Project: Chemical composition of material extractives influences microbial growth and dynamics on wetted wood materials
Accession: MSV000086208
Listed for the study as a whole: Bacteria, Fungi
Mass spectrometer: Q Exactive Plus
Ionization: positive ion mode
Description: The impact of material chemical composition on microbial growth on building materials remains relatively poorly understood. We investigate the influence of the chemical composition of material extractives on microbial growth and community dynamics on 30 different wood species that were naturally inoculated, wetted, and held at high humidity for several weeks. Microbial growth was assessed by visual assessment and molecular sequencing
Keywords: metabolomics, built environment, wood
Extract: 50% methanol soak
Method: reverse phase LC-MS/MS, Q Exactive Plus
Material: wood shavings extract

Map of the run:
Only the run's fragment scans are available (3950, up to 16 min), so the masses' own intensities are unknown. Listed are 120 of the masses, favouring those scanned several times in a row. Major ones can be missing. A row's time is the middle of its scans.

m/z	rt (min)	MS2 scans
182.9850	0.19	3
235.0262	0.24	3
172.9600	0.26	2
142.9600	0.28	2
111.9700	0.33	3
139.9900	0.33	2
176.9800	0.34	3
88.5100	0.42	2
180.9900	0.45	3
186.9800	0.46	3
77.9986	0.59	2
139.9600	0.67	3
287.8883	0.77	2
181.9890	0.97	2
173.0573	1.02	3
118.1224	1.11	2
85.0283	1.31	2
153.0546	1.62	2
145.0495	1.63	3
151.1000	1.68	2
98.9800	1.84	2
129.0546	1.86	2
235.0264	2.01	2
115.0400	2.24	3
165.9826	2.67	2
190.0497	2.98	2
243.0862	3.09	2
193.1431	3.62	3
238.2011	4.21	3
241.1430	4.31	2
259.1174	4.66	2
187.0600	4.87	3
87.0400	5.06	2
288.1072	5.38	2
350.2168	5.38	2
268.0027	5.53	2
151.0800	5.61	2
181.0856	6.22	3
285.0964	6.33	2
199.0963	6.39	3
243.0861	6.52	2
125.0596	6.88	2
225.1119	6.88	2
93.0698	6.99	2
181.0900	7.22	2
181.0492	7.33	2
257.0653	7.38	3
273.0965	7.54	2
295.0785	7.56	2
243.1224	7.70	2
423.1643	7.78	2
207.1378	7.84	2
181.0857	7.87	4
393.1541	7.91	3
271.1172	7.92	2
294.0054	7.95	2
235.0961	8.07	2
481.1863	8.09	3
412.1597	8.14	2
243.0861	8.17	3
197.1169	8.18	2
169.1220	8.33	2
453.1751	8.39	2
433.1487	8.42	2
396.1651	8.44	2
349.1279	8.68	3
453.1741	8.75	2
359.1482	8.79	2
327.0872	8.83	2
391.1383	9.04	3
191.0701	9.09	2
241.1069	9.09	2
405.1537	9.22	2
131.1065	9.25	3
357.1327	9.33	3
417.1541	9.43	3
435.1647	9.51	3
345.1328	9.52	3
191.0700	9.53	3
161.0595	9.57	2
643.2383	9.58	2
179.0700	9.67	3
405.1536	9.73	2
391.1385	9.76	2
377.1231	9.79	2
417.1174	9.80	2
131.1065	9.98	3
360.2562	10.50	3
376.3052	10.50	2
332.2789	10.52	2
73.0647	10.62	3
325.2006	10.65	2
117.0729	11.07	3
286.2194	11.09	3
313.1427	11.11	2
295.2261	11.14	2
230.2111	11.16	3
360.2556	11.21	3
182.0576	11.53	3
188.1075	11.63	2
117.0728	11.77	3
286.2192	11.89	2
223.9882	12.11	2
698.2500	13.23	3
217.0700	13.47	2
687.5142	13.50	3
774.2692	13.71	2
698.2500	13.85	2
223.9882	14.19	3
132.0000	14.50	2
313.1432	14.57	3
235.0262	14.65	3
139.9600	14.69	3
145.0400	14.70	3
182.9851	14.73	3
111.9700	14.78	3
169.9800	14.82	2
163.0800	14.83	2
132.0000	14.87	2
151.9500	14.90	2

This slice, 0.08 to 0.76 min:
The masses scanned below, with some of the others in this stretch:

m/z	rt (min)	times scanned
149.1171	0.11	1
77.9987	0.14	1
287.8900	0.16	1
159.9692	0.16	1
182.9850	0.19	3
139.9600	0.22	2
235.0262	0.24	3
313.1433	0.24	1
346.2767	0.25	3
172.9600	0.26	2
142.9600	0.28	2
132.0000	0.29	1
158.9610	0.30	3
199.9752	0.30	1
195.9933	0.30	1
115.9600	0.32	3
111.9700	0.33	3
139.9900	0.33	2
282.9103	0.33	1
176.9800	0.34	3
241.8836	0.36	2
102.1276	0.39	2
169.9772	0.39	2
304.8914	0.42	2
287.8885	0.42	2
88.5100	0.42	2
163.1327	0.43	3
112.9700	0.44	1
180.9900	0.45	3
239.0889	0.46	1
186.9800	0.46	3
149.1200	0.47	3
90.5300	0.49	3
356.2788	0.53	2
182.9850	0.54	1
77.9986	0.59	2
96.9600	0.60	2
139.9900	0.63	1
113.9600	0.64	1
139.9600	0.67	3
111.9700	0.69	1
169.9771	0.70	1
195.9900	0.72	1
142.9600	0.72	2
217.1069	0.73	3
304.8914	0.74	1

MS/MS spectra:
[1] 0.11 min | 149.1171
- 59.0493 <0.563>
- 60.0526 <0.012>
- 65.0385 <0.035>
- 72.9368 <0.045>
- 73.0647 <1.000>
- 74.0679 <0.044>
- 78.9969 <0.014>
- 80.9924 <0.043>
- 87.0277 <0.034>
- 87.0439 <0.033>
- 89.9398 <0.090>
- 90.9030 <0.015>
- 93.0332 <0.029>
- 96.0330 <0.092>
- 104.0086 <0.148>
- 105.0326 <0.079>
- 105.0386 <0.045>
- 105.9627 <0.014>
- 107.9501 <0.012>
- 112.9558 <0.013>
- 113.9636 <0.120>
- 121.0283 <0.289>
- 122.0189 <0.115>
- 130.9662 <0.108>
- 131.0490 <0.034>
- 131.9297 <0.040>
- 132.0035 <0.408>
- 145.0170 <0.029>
Likely formula C7H16O3 ([M+H]+, ion C7H17O3+). Class: Organooxygen compounds.
Annotated peaks: 59.0493 C3H7O+ (C4H10O2 lost); 73.0647 C4H9O+ (C3H8O2 lost)

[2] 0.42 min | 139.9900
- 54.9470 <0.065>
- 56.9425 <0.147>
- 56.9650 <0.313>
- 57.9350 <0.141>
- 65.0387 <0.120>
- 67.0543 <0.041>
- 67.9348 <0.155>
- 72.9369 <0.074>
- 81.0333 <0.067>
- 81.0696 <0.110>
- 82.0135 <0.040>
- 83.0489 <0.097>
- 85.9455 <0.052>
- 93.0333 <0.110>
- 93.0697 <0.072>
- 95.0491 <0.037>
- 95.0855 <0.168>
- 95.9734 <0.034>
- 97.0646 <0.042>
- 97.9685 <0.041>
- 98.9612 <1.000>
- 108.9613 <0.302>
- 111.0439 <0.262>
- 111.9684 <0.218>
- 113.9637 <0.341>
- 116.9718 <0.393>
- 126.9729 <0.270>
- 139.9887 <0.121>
Likely inorganic or metal-containing ion.

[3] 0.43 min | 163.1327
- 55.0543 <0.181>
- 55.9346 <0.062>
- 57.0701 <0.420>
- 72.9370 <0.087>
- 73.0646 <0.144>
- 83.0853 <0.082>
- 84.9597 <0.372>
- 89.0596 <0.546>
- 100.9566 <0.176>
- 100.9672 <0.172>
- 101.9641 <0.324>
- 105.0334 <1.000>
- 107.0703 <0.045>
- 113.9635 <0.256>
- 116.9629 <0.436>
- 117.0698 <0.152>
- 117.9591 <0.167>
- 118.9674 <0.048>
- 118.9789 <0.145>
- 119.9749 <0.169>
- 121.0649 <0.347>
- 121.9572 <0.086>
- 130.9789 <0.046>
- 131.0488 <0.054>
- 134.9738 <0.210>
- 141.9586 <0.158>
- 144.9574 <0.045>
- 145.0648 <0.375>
Likely formula C8H18O3 ([M+H]+, ion C8H19O3+). Some main peaks are unassigned, so the spectrum may be mixed.

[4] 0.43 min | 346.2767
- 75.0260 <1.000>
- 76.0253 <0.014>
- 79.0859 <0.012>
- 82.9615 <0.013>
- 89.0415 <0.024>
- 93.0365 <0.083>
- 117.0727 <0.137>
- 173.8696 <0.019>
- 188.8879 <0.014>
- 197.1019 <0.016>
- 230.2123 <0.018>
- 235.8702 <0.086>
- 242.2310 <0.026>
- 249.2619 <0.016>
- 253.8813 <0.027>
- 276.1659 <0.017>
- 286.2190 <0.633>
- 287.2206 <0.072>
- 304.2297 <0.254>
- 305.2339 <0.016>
Mass differences fit C3H6 to 304.2297. Candidate ion formulas, none certain: C19H40NO2S+, score 0.18. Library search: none.

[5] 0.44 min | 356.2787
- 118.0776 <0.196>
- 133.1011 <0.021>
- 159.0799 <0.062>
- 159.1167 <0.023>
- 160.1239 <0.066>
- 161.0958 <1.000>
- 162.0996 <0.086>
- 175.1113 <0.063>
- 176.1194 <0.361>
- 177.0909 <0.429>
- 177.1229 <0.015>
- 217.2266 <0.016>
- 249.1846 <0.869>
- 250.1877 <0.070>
Tentatively 1,4-bis(2-tert-butylperoxypropan-2-yl)benzene, CC(C)(C)OOC(C)(C)c1ccc(C(C)(C)OOC(C)(C)C)cc1 (C20H34O4, [M+NH4]+).
Annotated peaks: 159.0799 C11H11O+; 161.0958 C11H13O+; 175.1113 C12H15O+; 177.0909 C11H13O2+
Ranked candidates for C20H34O4 [M+NH4]+: 1,4-bis(2-tert-butylperoxypropan-2-yl)benzene, CC(C)(C)OOC(C)(C)c1ccc(C(C)(C)OOC(C)(C)C)cc1: 0.57; none of these: 0.43

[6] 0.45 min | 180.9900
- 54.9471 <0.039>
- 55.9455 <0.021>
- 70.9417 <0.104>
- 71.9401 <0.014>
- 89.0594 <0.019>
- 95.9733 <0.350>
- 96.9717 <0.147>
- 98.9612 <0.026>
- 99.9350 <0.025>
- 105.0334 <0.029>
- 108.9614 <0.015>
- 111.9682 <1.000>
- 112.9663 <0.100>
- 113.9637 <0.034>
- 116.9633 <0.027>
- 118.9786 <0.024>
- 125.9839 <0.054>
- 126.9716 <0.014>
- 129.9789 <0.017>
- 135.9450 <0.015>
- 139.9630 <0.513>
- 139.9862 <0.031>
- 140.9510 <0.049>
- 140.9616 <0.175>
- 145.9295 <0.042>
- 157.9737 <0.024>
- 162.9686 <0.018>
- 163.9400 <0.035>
Likely inorganic or metal-containing ion.

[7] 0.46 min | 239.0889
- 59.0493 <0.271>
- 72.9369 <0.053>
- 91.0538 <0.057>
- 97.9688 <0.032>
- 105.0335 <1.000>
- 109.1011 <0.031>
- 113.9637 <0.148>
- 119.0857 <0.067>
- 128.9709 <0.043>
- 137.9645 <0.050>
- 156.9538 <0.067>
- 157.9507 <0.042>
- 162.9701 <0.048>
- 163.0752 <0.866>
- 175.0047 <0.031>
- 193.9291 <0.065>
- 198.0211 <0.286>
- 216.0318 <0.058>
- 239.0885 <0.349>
Composition C10H16NaO5+; not identified further. Another ion of the same compound would help confirm this.
Annotated peaks: 59.0493 C3H7O+; 91.0538 C7H7+; 105.0335 C7H5O+; 119.0857 C9H11+; 163.0752 C10H11O2+; 239.0885 C10H16NaO5+ precursor

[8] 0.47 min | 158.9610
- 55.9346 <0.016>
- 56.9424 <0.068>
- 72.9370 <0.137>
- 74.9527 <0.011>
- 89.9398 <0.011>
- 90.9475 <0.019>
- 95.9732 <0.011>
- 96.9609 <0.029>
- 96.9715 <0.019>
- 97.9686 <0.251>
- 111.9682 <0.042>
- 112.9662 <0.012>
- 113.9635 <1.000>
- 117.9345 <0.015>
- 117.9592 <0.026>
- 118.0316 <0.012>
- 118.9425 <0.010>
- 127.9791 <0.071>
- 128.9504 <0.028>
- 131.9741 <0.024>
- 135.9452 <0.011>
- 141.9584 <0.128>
Likely inorganic or metal-containing ion.

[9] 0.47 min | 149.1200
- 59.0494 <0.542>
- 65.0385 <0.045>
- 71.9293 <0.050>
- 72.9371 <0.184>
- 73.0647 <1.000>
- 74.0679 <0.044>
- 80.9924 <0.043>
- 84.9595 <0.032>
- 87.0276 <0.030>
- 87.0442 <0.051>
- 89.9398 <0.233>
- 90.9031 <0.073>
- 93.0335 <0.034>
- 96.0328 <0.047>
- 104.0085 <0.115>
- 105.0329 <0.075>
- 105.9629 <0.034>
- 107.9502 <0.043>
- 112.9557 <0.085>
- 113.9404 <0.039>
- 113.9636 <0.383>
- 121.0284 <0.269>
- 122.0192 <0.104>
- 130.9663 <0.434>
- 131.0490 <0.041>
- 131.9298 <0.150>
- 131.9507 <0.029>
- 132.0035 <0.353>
No confident formula. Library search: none.

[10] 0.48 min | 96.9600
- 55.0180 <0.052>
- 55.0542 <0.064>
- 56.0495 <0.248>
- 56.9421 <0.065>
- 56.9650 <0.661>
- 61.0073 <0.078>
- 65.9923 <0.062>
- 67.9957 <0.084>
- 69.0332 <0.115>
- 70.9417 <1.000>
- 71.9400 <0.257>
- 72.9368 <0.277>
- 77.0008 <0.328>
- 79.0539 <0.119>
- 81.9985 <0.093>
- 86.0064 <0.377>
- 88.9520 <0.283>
No confident formula. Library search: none.

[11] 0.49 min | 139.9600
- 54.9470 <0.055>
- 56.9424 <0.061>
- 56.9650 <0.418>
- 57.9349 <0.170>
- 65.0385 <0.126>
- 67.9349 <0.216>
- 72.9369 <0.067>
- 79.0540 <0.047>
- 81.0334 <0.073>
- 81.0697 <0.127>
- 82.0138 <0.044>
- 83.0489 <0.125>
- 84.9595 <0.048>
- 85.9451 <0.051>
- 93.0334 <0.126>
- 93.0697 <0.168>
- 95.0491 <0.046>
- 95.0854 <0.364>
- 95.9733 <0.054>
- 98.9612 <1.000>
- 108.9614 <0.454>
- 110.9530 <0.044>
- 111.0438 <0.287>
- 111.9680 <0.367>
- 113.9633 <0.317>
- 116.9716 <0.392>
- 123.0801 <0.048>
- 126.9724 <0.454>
Likely inorganic or metal-containing ion.

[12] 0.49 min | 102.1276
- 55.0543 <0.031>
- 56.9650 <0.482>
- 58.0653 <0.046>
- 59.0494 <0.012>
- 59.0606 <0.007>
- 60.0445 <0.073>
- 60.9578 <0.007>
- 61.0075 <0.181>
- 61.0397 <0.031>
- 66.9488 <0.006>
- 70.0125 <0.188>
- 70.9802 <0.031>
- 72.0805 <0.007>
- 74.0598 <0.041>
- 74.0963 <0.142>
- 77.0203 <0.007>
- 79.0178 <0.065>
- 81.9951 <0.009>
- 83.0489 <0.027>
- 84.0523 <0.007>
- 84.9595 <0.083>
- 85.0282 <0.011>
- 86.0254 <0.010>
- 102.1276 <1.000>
Composition C6H16N+; not identified further.

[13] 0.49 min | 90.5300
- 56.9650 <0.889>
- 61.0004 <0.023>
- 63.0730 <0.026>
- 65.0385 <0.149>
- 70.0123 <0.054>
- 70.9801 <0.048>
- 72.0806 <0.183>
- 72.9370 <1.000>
No confident formula. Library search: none.

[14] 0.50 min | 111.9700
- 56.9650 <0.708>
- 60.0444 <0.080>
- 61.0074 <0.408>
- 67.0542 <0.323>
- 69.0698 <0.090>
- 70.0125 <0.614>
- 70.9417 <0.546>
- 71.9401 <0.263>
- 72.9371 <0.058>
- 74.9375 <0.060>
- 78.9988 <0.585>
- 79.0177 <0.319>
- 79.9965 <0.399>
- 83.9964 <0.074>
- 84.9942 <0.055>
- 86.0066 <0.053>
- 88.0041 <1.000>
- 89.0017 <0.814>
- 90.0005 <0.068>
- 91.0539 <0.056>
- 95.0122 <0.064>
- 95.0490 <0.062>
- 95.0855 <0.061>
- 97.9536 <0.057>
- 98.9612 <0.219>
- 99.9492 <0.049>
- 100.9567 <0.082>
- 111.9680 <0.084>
No confident formula. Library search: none.

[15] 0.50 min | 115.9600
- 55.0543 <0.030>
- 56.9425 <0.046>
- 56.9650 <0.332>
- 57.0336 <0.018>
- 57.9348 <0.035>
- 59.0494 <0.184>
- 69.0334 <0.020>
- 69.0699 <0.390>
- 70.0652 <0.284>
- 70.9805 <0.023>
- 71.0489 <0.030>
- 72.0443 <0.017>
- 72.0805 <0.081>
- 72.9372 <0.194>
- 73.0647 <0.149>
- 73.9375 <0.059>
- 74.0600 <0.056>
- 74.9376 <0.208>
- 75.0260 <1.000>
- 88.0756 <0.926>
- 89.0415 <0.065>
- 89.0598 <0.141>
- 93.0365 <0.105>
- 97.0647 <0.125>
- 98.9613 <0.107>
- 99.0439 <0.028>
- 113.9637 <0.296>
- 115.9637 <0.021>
No confident formula. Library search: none.

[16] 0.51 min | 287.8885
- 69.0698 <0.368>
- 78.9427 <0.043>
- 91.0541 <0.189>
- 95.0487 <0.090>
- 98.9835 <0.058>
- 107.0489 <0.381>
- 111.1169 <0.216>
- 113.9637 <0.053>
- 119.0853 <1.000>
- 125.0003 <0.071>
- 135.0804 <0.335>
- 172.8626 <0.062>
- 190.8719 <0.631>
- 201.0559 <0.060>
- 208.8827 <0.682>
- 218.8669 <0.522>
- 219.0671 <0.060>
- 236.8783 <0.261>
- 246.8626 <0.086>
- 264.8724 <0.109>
Low-mass fragments fit 69.0698 C5H9+. No confident formula. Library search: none.

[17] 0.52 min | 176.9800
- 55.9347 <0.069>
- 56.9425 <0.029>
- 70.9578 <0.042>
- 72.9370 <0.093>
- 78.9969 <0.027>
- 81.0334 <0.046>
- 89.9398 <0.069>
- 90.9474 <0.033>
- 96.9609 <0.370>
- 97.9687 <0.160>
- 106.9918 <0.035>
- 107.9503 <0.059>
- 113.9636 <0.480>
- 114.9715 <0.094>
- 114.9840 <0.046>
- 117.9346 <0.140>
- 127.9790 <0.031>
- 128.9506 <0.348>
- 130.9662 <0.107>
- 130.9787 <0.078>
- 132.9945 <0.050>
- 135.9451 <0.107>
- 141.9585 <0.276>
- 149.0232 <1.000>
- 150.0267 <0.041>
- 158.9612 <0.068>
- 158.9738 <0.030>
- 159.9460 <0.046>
Likely inorganic or metal-containing ion.

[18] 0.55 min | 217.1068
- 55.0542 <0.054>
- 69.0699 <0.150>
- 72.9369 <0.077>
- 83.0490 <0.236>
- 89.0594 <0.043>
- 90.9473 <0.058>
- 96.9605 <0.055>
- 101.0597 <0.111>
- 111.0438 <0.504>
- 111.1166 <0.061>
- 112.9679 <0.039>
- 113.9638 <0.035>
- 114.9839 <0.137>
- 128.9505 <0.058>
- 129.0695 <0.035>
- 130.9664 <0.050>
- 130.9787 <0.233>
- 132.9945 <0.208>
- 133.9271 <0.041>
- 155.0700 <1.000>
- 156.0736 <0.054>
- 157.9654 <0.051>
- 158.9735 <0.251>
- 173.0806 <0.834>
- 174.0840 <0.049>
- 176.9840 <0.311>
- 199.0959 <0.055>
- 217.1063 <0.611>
Composition C10H17O5+; not identified further.
Annotated peaks: 55.0542 C4H7+; 69.0699 C5H9+; 83.0490 C5H7O+; 89.0594 C4H9O2+; 101.0597 C5H9O2+; 111.0438 C6H7O2+; 111.1166 C8H15+; 155.0700 C8H11O3+ (C2H6O2 lost); 173.0806 C8H13O4+ (C2H4O lost); 199.0959 C10H15O4+ (H2O lost); 217.1063 C10H17O5+ precursor

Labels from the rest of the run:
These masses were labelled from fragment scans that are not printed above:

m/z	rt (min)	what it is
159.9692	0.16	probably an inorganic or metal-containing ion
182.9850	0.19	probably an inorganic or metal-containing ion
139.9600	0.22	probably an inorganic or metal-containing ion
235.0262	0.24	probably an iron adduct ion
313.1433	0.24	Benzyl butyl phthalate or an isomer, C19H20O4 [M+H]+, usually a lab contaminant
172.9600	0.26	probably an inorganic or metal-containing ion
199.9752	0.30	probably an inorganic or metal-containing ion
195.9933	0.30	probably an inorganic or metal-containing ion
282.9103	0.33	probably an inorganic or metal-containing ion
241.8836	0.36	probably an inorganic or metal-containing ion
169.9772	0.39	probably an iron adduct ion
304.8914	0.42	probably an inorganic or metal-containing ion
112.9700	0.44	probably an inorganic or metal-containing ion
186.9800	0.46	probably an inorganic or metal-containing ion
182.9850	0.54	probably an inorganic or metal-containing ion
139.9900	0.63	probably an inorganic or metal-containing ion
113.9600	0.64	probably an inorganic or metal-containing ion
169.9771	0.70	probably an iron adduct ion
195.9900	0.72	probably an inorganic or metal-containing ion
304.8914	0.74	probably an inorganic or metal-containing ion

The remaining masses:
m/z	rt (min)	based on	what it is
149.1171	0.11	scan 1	probably C7H16O3 [M+H]+
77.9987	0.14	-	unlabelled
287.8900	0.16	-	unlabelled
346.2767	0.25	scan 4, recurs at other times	unlabelled (perhaps background, or a peak's tail)
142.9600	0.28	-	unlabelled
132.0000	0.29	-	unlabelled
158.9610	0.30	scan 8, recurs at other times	probably an inorganic or metal-containing ion (perhaps background, or a peak's tail)
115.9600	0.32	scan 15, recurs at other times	unlabelled (perhaps background, or a peak's tail)
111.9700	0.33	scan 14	unlabelled
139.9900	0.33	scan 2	probably an inorganic or metal-containing ion
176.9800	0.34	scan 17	probably an inorganic or metal-containing ion
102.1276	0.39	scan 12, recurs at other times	probably C6H16N+ (perhaps background, or a peak's tail)
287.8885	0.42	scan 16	unlabelled
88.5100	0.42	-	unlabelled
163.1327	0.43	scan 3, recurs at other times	probably C8H18O3 [M+H]+ (the spectrum may be mixed) (perhaps background, or a peak's tail)
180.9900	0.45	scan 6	probably an inorganic or metal-containing ion
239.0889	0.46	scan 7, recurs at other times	probably C10H16NaO5+ (perhaps background, or a peak's tail)
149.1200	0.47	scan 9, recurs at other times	unlabelled (perhaps background, or a peak's tail)
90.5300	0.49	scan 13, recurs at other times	unlabelled (perhaps background, or a peak's tail)
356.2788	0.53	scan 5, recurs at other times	tentatively 1,4-bis(2-tert-butylperoxypropan-2-yl)benzene, C20H34O4 [M+NH4]+, usually a lab contaminant (perhaps background, or a peak's tail)
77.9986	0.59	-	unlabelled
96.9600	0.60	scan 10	unlabelled
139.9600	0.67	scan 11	probably an inorganic or metal-containing ion
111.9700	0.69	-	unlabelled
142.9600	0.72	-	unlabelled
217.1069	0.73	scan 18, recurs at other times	C10H17O5+ (perhaps background, or a peak's tail)